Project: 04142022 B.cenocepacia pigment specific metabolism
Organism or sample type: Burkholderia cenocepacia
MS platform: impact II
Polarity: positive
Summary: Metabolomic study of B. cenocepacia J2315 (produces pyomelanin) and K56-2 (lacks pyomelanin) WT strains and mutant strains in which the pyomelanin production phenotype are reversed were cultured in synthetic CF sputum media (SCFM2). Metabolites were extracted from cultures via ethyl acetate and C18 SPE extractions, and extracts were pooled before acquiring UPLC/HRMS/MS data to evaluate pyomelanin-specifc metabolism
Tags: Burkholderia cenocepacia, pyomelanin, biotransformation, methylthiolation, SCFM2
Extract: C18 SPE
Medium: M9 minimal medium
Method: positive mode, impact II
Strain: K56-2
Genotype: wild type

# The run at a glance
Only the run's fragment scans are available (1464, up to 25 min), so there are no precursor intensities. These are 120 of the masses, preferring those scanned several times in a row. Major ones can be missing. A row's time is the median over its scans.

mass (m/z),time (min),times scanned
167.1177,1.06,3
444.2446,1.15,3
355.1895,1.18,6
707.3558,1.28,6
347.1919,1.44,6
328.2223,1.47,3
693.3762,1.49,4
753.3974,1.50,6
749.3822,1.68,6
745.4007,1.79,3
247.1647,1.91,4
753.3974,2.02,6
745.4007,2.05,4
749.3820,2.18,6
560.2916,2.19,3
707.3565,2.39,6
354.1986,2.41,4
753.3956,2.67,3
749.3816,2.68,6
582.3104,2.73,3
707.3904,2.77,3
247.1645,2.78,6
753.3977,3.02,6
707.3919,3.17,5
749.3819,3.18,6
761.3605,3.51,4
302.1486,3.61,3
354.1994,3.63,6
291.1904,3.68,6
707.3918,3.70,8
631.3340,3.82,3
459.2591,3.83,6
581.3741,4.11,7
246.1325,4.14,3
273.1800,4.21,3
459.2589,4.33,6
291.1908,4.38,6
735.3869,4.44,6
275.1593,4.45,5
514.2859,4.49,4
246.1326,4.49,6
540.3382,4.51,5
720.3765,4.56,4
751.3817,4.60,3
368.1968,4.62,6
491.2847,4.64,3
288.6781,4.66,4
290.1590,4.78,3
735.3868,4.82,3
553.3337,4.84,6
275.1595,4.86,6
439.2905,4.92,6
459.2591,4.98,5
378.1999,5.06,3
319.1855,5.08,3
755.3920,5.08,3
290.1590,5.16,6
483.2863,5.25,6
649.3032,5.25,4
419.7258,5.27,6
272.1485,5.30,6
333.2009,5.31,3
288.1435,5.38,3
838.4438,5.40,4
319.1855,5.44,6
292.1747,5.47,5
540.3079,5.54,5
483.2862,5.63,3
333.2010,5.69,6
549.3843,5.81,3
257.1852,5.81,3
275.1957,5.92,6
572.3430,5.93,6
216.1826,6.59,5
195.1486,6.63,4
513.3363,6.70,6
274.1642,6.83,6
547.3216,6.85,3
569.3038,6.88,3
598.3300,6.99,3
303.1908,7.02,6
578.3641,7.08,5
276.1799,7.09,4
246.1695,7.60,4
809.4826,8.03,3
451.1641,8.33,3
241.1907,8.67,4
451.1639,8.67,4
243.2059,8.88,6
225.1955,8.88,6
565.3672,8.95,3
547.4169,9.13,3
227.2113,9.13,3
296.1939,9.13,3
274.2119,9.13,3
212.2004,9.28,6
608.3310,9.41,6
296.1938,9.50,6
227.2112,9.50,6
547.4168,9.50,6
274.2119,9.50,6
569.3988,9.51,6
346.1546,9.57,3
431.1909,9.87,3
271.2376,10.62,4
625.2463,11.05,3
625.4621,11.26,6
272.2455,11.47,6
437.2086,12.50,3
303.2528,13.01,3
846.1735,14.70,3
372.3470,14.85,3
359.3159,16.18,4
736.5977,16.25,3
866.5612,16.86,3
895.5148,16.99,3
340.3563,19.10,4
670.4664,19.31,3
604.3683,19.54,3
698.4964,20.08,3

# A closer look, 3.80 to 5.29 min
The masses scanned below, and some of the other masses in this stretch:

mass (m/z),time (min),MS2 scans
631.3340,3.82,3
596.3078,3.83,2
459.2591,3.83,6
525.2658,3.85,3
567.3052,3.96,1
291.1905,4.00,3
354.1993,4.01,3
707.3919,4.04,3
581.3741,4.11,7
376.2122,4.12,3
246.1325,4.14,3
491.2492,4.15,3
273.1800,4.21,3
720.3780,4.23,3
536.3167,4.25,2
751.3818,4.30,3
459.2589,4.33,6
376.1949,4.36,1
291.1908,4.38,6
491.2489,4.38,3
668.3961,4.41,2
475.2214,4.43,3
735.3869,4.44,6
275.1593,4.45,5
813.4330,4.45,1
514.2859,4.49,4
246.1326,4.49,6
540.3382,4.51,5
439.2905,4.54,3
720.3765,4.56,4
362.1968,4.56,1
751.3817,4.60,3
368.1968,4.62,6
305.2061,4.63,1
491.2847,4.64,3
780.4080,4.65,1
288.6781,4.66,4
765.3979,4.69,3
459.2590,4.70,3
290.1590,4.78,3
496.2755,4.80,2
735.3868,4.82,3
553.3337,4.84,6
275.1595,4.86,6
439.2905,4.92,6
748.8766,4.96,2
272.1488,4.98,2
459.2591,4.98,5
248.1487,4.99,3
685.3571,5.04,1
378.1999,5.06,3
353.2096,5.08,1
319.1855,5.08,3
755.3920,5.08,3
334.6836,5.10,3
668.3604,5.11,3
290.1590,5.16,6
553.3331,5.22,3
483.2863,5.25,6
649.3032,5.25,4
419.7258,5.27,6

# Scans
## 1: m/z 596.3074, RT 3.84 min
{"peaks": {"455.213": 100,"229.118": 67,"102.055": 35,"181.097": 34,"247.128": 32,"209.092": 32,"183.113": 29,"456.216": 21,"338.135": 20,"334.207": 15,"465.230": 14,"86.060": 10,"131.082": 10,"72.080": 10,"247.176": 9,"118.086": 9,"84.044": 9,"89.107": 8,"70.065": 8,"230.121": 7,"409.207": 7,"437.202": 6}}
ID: Low-mass fragments fit 118.086 C5H12NO2+, 102.055 C4H8NO2+, 89.107 C4H13N2+, 86.060 C4H8NO+, 84.044 C4H6NO+, 72.080 C4H10N+, 70.065 C4H8N+. No confident formula. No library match.

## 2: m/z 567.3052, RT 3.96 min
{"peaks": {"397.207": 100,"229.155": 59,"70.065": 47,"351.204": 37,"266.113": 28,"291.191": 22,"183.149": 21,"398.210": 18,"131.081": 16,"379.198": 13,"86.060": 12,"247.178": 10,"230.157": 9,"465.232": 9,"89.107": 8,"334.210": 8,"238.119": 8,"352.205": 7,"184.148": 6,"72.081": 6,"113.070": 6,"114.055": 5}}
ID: Low-mass fragments fit 131.081 C5H11N2O2+, 114.055 C5H8NO2+, 113.070 C5H9N2O+, 89.107 C4H13N2+, 86.060 C4H8NO+, 72.081 C4H10N+, 70.065 C4H8N+. Commonly read as 70.065 (proline immonium), though other structures fit. Ranked ion formulas (unconfirmed): C32H43N2O7+ 0.19. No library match.

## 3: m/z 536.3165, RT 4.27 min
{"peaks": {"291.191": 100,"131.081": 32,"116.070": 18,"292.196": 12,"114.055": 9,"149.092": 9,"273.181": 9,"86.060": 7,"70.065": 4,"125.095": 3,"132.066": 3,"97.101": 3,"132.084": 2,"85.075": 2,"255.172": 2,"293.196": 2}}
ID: Low-mass fragments fit 131.081 C5H11N2O2+, 116.070 C5H10NO2+, 114.055 C5H8NO2+, 86.060 C4H8NO+. No confident formula. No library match.

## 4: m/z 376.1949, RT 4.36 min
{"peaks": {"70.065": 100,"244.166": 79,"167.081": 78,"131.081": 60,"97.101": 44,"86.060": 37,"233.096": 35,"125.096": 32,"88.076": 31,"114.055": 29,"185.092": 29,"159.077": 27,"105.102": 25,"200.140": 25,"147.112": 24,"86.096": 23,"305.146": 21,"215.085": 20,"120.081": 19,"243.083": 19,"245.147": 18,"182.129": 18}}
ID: Low-mass fragments fit 147.112 C6H15N2O2+, 131.081 C5H11N2O2+, 120.081 C8H10N+, 114.055 C5H8NO2+, 105.102 C4H13N2O+, 97.101 C7H13+, 88.076 C4H10NO+, 86.096 C5H12N+, 86.060 C4H8NO+, 70.065 C4H8N+. Commonly read as 120.081 (phenylalanine immonium), 86.096 (leucine or isoleucine immonium), 70.065 (proline immonium), though other structures fit. No confident formula. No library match.

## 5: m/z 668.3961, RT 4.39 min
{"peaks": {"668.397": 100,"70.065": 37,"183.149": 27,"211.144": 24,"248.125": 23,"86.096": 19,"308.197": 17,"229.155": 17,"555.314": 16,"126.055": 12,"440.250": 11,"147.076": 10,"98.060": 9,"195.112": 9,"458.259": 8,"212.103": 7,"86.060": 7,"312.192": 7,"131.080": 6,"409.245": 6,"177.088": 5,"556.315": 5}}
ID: [M+H]+ of C31H53N7O9; a weak lead is CCC(C)C(N)C(=O)N1CCCC1C(=O)N1CCCC1C(=O)NC(CC(C)C)C(=O)NC(C(=O)NC(CCC(N)=O)C(=O)O)C(C)O or something close to it. Likely class: Polypeptides.
Annotated peaks:
- 668.397 C31H54N7O9+ (precursor)
- 555.314 C25H43N6O8+
- 440.250 C20H34N5O6+
- 409.245 C20H33N4O5+
- 308.197 C16H26N3O3+
- 229.155 C11H21N2O3+
- 212.103 C9H14N3O3+
- 211.144 C11H19N2O2+
- 195.112 C10H15N2O2+
- 183.149 C10H19N2O+
- 147.076 C5H11N2O3+
- 126.055 C6H8NO2+
- 98.060 C5H8NO+
- 86.096 C5H12N+
- 86.060 C4H8NO+
- 70.065 C4H8N+
Chance of each structure for C31H53N7O9 [M+H]+:
- CCC(C)C(N)C(=O)N1CCCC1C(=O)N1CCCC1C(=O)NC(CC(C)C)C(=O)NC(C(=O)NC(CCC(N)=O)C(=O)O)C(C)O 0.19
- other 0.81

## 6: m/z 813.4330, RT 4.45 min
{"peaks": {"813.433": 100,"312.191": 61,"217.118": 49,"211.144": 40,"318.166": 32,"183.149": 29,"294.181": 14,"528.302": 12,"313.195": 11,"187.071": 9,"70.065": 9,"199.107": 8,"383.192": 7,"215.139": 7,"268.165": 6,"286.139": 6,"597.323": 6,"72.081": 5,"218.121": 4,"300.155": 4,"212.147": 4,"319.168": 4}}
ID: C36H61N8O13+; most likely C36H60N8O13 as [M+H]+. No structure assigned.
Annotated peaks:
- 813.433 C36H61N8O13+ (precursor)
- 294.181 C15H24N3O3+
- 286.139 C12H20N3O5+
- 268.165 C13H22N3O3+
- 217.118 C9H17N2O4+
- 215.139 C10H19N2O3+
- 211.144 C11H19N2O2+
- 199.107 C9H15N2O3+
- 187.071 C7H11N2O4+
- 183.149 C10H19N2O+
- 72.081 C4H10N+
- 70.065 C4H8N+

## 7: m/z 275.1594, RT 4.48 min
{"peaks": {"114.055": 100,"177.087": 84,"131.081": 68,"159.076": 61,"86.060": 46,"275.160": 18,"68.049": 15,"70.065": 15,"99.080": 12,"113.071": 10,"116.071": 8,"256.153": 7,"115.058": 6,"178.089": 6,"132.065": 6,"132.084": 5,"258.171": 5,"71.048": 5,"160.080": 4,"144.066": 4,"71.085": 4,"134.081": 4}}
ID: C12H23N2O5+; most likely C12H22N2O5 as [M+H]+. No structure assigned.
Annotated peaks:
- 275.160 C12H23N2O5+ (precursor)
- 177.087 C6H13N2O4+ loss of C6H10O
- 159.076 C6H11N2O3+
- 144.066 C6H10NO3+
- 132.065 C5H10NO3+
- 131.081 C5H11N2O2+
- 116.071 C5H10NO2+
- 114.055 C5H8NO2+
- 113.071 C5H9N2O+
- 99.080 C6H11O+
- 86.060 C4H8NO+
- 71.048 C4H7O+
- 70.065 C4H8N+
- 68.049 C4H6N+

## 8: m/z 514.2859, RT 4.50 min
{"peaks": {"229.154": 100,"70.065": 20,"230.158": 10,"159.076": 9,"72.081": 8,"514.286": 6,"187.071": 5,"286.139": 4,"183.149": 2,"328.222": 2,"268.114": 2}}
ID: C23H40N5O8+; most likely C23H39N5O8 as [M+H]+. No structure assigned.
Annotated peaks:
- 514.286 C23H40N5O8+ (precursor)
- 286.139 C12H20N3O5+
- 229.154 C11H21N2O3+
- 187.071 C7H11N2O4+
- 159.076 C6H11N2O3+
- 72.081 C4H10N+
- 70.065 C4H8N+

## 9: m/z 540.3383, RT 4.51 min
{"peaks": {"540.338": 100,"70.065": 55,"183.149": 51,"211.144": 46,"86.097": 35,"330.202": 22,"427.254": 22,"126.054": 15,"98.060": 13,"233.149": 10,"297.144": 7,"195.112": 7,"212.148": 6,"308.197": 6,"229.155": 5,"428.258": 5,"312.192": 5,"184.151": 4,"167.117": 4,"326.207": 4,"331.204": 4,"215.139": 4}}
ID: [M+H]+ of C26H45N5O7; a weak lead is CCC(C)C(N)C(=O)N1CCCC1C(=O)N1CCCC1C(=O)NC(CC(C)C)C(=O)NC(C(=O)O)C(C)O or something close to it.
Annotated peaks:
- 540.338 C26H46N5O7+ (precursor)
- 427.254 C20H35N4O6+
- 330.202 C15H28N3O5+
- 326.207 C16H28N3O4+
- 312.192 C15H26N3O4+
- 308.197 C16H26N3O3+
- 297.144 C14H21N2O5+
- 233.149 C10H21N2O4+
- 229.155 C11H21N2O3+
- 215.139 C10H19N2O3+
- 211.144 C11H19N2O2+
- 195.112 C10H15N2O2+
- 183.149 C10H19N2O+
- 126.054 C6H8NO2+
- 98.060 C5H8NO+
- 86.097 C5H12N+
- 70.065 C4H8N+
Chance of each structure for C26H45N5O7 [M+H]+:
- CCC(C)C(N)C(=O)N1CCCC1C(=O)N1CCCC1C(=O)NC(CC(C)C)C(=O)NC(C(=O)O)C(C)O 0.28
- CCC(C)C(N)C(=O)N1CCCC1C(=O)N1CCCC1C(=O)NC(C(=O)NC(C(=O)O)C(C)O)C(C)CC (in silico) 0.03
- CC(C)CC(N)C(=O)N1CCCC1C(=O)N1CCCC1C(=O)NC(CC(C)C)C(=O)NC(C(=O)O)C(C)O (in silico) 0.03
- other 0.66

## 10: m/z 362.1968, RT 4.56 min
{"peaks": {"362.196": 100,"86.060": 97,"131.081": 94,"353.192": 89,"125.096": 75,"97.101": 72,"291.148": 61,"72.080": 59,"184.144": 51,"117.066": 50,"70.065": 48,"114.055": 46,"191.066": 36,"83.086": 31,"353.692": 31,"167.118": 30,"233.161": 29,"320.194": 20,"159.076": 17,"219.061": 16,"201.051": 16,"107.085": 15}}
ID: Low-mass fragments fit 159.076 C6H11N2O3+, 131.081 C5H11N2O2+, 117.066 C4H9N2O2+, 114.055 C5H8NO2+, 107.085 C8H11+, 97.101 C7H13+, 86.060 C4H8NO+, 83.086 C6H11+, 72.080 C4H10N+, 70.065 C4H8N+. Commonly read as 70.065 (proline immonium), though other structures fit. No confident formula. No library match.

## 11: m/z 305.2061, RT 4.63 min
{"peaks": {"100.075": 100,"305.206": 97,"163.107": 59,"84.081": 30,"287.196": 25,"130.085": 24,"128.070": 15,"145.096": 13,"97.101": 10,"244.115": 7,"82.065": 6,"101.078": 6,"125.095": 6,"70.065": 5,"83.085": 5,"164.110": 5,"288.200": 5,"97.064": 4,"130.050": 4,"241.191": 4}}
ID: C14H29N2O5+; most likely C14H28N2O5 as [M+H]+. No structure assigned.
Annotated peaks:
- 305.206 C14H29N2O5+ (precursor)
- 287.196 C14H27N2O4+ loss of H2O
- 241.191 C13H25N2O2+ loss of CH2O2 + H2O
- 163.107 C6H15N2O3+
- 145.096 C6H13N2O2+
- 130.085 C6H12NO2+
- 130.050 C5H8NO3+
- 128.070 C6H10NO2+
- 125.095 C8H13O+
- 100.075 C5H10NO+
- 97.101 C7H13+
- 97.064 C6H9O+
- 84.081 C5H10N+
- 83.085 C6H11+
- 82.065 C5H8N+
- 70.065 C4H8N+

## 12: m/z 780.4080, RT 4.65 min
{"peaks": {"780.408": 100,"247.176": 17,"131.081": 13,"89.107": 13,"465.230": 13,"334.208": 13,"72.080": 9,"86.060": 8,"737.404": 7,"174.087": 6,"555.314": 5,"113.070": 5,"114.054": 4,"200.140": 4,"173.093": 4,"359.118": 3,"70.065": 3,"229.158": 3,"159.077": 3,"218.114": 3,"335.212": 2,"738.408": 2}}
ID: C31H58N9O14+; most likely C31H57N9O14 as [M+H]+. No structure assigned.
Annotated peaks:
- 780.408 C31H58N9O14+ (precursor)
- 737.404 C30H57N8O13+ loss of HNCO
- 247.176 C10H23N4O3+
- 229.158 C16H21O+
- 200.140 C9H18N3O2+
- 174.087 C6H12N3O3+
- 159.077 C6H11N2O3+
- 131.081 C5H11N2O2+
- 114.054 C5H8NO2+
- 113.070 C5H9N2O+
- 89.107 C4H13N2+
- 86.060 C4H8NO+
- 72.080 C4H10N+
- 70.065 C4H8N+

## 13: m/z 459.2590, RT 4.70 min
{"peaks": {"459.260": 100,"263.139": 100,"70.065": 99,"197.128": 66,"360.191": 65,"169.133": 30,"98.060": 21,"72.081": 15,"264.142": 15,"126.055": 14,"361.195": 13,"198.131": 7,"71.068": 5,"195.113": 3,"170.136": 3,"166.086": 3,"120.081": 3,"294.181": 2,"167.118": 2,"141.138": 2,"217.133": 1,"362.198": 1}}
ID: C24H35N4O5+; most likely C24H34N4O5 as [M+H]+. No structure assigned.
Annotated peaks:
- 459.260 C24H35N4O5+ (precursor)
- 360.191 C19H26N3O4+ loss of C5H9NO
- 263.139 C14H19N2O3+
- 197.128 C10H17N2O2+
- 169.133 C9H17N2O+
- 126.055 C6H8NO2+
- 98.060 C5H8NO+
- 72.081 C4H10N+
- 70.065 C4H8N+
Chance of each structure for C24H34N4O5 [M+H]+:
- CC(C)C(N)C(=O)N1CCCC1C(=O)N1CCCC1C(=O)NC(Cc1ccccc1)C(=O)O (in silico) 0.22
- other 0.78

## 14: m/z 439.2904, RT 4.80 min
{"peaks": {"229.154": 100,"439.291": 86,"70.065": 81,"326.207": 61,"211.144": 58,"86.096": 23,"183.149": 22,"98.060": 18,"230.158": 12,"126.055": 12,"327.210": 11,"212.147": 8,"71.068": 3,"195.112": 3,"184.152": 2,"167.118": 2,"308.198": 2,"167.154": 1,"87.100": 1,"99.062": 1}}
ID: C22H39N4O5+; most likely C22H38N4O5 as [M+H]+. No structure assigned.
Annotated peaks:
- 439.291 C22H39N4O5+ (precursor)
- 326.207 C16H28N3O4+
- 229.154 C11H21N2O3+
- 211.144 C11H19N2O2+
- 183.149 C10H19N2O+
- 126.055 C6H8NO2+
- 98.060 C5H8NO+
- 86.096 C5H12N+
- 70.065 C4H8N+
Chance of each structure for C22H38N4O5 [M+H]+:
- CC(C)CC(N)C(=O)N1CCCC1C(=O)N1CCCC1C(=O)NC(CC(C)C)C(=O)O 0.04
- CCC(C)C(NC(=O)C1CCCN1C(=O)C1CCCN1C(=O)C(N)CC(C)C)C(=O)O (in silico) 0.04
- CCC(C)C(N)C(=O)N1CCCC1C(=O)N1CCCC1C(=O)NC(C(=O)O)C(C)CC (in silico) 0.03
- CCC(C)C(N)C(=O)N1CCCC1C(=O)N1CCCC1C(=O)NC(CC(C)C)C(=O)O (in silico) 0.03
- other 0.86

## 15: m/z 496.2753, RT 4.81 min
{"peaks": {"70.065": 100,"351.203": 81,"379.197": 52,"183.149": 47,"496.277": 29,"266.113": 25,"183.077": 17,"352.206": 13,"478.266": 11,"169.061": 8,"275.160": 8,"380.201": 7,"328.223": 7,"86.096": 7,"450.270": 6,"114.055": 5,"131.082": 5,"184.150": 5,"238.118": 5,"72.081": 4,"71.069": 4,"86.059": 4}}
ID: C23H38N5O7+; most likely C23H37N5O7 as [M+H]+. No structure assigned.
Annotated peaks:
- 496.277 C23H38N5O7+ (precursor)
- 478.266 C23H36N5O6+ loss of H2O
- 450.270 C22H36N5O5+ loss of CH2O2
- 379.197 C18H27N4O5+
- 351.203 C17H27N4O4+
- 328.223 C16H30N3O4+
- 275.160 C12H23N2O5+
- 266.113 C12H16N3O4+
- 238.118 C11H16N3O3+
- 183.149 C10H19N2O+
- 183.077 C8H11N2O3+
- 169.061 C7H9N2O3+
- 131.082 C5H11N2O2+
- 114.055 C5H8NO2+
- 86.096 C5H12N+
- 72.081 C4H10N+
- 70.065 C4H8N+
Chance of each structure for C23H37N5O7 [M+H]+:
- CCC(C)C(NC(=O)C1CCCN1C(=O)CNC(=O)C1CCC(=O)N1)C(=O)NC(C(=O)O)C(C)C (in silico) 0.08
- CC(C)CC(NC(=O)C1CCCN1C(=O)CNC(=O)C1CCC(=O)N1)C(=O)NC(C(=O)O)C(C)C (in silico) 0.06
- other 0.86

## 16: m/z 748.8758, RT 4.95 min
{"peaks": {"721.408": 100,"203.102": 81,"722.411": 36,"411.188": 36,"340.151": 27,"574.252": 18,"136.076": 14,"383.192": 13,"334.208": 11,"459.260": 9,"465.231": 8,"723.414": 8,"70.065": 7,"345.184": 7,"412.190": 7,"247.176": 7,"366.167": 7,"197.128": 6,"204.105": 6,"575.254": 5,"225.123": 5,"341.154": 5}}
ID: Low-mass fragments fit 136.076 C8H10NO+, 70.065 C4H8N+. No confident formula. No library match.

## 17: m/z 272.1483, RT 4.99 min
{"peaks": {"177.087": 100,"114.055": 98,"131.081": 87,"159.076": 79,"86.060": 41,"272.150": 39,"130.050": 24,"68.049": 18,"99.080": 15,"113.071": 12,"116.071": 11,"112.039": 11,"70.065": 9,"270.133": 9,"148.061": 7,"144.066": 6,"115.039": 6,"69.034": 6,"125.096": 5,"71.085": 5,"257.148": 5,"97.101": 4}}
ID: The ion is C13H22NO5+. This ion alone may not settle the call. Some main peaks are unassigned, so the spectrum may be mixed.

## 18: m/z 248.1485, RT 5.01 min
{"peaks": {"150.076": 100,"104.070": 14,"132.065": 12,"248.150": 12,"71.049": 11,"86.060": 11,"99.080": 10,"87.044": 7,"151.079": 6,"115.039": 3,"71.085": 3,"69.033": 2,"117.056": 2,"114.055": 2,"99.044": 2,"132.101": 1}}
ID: C11H22NO5+; most likely C11H21NO5 as [M+H]+. No structure assigned.
Annotated peaks:
- 248.150 C11H22NO5+ (precursor)
- 150.076 C5H12NO4+ loss of C6H10O
- 132.065 C5H10NO3+
- 104.070 C4H10NO2+
- 99.080 C6H11O+
- 87.044 C4H7O2+
- 86.060 C4H8NO+
- 71.049 C4H7O+

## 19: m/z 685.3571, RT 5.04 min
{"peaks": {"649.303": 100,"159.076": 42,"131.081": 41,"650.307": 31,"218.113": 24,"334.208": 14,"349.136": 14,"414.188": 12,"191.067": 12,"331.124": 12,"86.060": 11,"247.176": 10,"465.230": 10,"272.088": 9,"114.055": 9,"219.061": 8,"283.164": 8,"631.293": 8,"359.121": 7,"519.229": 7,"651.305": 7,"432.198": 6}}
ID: Low-mass fragments fit 159.076 C6H11N2O3+, 131.081 C5H11N2O2+, 114.055 C5H8NO2+, 86.060 C4H8NO+. No confident formula. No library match.

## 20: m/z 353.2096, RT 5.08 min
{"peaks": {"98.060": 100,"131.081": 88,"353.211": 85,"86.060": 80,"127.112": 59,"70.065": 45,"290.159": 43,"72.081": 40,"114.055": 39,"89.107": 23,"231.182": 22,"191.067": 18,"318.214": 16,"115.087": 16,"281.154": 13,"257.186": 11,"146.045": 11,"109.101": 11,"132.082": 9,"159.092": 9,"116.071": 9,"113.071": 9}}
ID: Low-mass fragments fit 159.092 C10H11N2+, 131.081 C5H11N2O2+, 116.071 C5H10NO2+, 115.087 C5H11N2O+, 114.055 C5H8NO2+, 113.071 C5H9N2O+, 109.101 C8H13+, 89.107 C4H13N2+, 86.060 C4H8NO+, 72.081 C4H10N+, 70.065 C4H8N+. Commonly read as 70.065 (proline immonium), though other structures fit. No confident formula. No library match.

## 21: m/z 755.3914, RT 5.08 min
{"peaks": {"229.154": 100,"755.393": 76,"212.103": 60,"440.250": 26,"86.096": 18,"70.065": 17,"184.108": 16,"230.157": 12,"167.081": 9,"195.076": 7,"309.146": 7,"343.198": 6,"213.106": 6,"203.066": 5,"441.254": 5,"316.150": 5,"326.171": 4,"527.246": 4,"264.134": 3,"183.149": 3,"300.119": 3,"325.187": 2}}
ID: C33H55N8O12+; most likely C33H54N8O12 as [M+H]+. No structure assigned.
Annotated peaks:
- 755.393 C33H55N8O12+ (precursor)
- 309.146 C16H17N6O+
- 229.154 C11H21N2O3+
- 212.103 C9H14N3O3+
- 203.066 C7H11N2O5+
- 195.076 C9H11N2O3+
- 184.108 C8H14N3O2+
- 167.081 C8H11N2O2+
- 86.096 C5H12N+
- 70.065 C4H8N+

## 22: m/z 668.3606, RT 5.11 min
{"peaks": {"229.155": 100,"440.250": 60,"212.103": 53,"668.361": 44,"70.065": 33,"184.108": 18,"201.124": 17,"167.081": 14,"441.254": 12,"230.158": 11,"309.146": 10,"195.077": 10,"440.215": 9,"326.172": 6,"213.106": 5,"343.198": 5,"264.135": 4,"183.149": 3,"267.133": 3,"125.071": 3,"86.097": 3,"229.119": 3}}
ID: C30H50N7O10+; most likely C30H49N7O10 as [M+H]+. No structure assigned.
Annotated peaks:
- 668.361 C30H50N7O10+ (precursor)
- 343.198 C15H27N4O5+
- 229.155 C11H21N2O3+
- 212.103 C9H14N3O3+
- 201.124 C9H17N2O3+
- 195.077 C9H11N2O3+
- 184.108 C8H14N3O2+
- 167.081 C8H11N2O2+
- 70.065 C4H8N+

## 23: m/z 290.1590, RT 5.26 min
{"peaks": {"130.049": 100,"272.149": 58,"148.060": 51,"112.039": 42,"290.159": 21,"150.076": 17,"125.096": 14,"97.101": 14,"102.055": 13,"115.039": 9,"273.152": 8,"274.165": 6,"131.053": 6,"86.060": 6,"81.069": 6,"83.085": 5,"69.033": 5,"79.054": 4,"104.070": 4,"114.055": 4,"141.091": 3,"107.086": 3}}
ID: C13H24NO6+; most likely C13H23NO6 as [M+H]+. No structure assigned.
Annotated peaks:
- 290.159 C13H24NO6+ (precursor)
- 272.149 C13H22NO5+ loss of H2O
- 150.076 C5H12NO4+
- 148.060 C5H10NO4+
- 130.049 C5H8NO3+
- 125.096 C8H13O+
- 115.039 C5H7O3+
- 112.039 C5H6NO2+
- 102.055 C4H8NO2+
- 97.101 C7H13+
- 86.060 C4H8NO+
- 83.085 C6H11+
- 81.069 C6H9+
- 79.054 C6H7+
- 69.033 C4H5O+
Chance of each structure for C13H23NO6 [M+H]+:
- 2-(3-hydroxyoctanoylamino)pentanedioic acid, CCCCCC(O)CC(=O)NC(CCC(=O)O)C(=O)O (in silico) 0.15
- O=C(O)CCC(NC(=O)CCCCCCCO)C(=O)O (in silico) 0.03
- other 0.82

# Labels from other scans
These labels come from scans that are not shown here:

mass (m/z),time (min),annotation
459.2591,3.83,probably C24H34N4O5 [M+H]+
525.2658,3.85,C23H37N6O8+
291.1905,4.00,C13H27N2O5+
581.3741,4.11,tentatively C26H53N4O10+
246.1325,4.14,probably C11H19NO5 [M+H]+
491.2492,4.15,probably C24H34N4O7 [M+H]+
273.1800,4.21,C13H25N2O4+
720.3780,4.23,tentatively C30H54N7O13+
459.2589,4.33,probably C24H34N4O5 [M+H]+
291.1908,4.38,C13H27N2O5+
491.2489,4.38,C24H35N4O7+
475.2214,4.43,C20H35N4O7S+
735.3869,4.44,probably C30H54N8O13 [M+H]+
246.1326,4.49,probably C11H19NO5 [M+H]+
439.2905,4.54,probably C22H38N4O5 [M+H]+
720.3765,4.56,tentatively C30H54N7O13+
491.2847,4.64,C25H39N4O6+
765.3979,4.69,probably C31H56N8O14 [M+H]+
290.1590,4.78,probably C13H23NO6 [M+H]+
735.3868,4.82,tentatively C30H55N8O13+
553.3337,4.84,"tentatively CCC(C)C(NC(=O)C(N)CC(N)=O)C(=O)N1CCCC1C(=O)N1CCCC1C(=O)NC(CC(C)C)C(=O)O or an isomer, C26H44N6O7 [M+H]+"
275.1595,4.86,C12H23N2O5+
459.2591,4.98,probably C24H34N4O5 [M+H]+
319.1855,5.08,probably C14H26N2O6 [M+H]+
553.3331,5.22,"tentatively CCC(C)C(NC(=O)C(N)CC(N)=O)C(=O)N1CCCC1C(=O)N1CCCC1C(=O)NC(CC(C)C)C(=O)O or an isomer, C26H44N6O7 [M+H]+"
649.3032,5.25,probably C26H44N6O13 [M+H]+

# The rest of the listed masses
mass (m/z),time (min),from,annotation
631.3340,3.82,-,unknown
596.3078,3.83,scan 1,unknown
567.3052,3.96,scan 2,unknown
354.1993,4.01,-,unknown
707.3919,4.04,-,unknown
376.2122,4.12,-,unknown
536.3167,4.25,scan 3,unknown
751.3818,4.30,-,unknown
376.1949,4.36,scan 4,unknown
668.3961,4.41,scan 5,"tentatively CCC(C)C(N)C(=O)N1CCCC1C(=O)N1CCCC1C(=O)NC(CC(C)C)C(=O)NC(C(=O)NC(CCC(N)=O)C(=O)O)C(C)O or an isomer, C31H53N7O9 [M+H]+"
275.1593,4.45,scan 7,probably C12H22N2O5 [M+H]+
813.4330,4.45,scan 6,probably C36H60N8O13 [M+H]+
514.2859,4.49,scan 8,probably C23H39N5O8 [M+H]+
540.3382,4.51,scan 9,"tentatively CCC(C)C(N)C(=O)N1CCCC1C(=O)N1CCCC1C(=O)NC(CC(C)C)C(=O)NC(C(=O)O)C(C)O or an isomer, C26H45N5O7 [M+H]+"
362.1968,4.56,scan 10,unknown
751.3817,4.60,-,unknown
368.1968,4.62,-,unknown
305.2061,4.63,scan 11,probably C14H28N2O5 [M+H]+
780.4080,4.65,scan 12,probably C31H57N9O14 [M+H]+
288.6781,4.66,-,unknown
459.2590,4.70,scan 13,probably C24H34N4O5 [M+H]+
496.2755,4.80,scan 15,probably C23H37N5O7 [M+H]+
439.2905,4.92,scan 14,probably C22H38N4O5 [M+H]+
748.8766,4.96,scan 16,unknown
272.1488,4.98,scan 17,probably C13H22NO5+ (the spectrum may be mixed)
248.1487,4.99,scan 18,probably C11H21NO5 [M+H]+
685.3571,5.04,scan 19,unknown
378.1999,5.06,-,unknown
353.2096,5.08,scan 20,unknown
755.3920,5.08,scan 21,probably C33H54N8O12 [M+H]+
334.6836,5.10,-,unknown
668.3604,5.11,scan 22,probably C30H49N7O10 [M+H]+
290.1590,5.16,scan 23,probably C13H23NO6 [M+H]+
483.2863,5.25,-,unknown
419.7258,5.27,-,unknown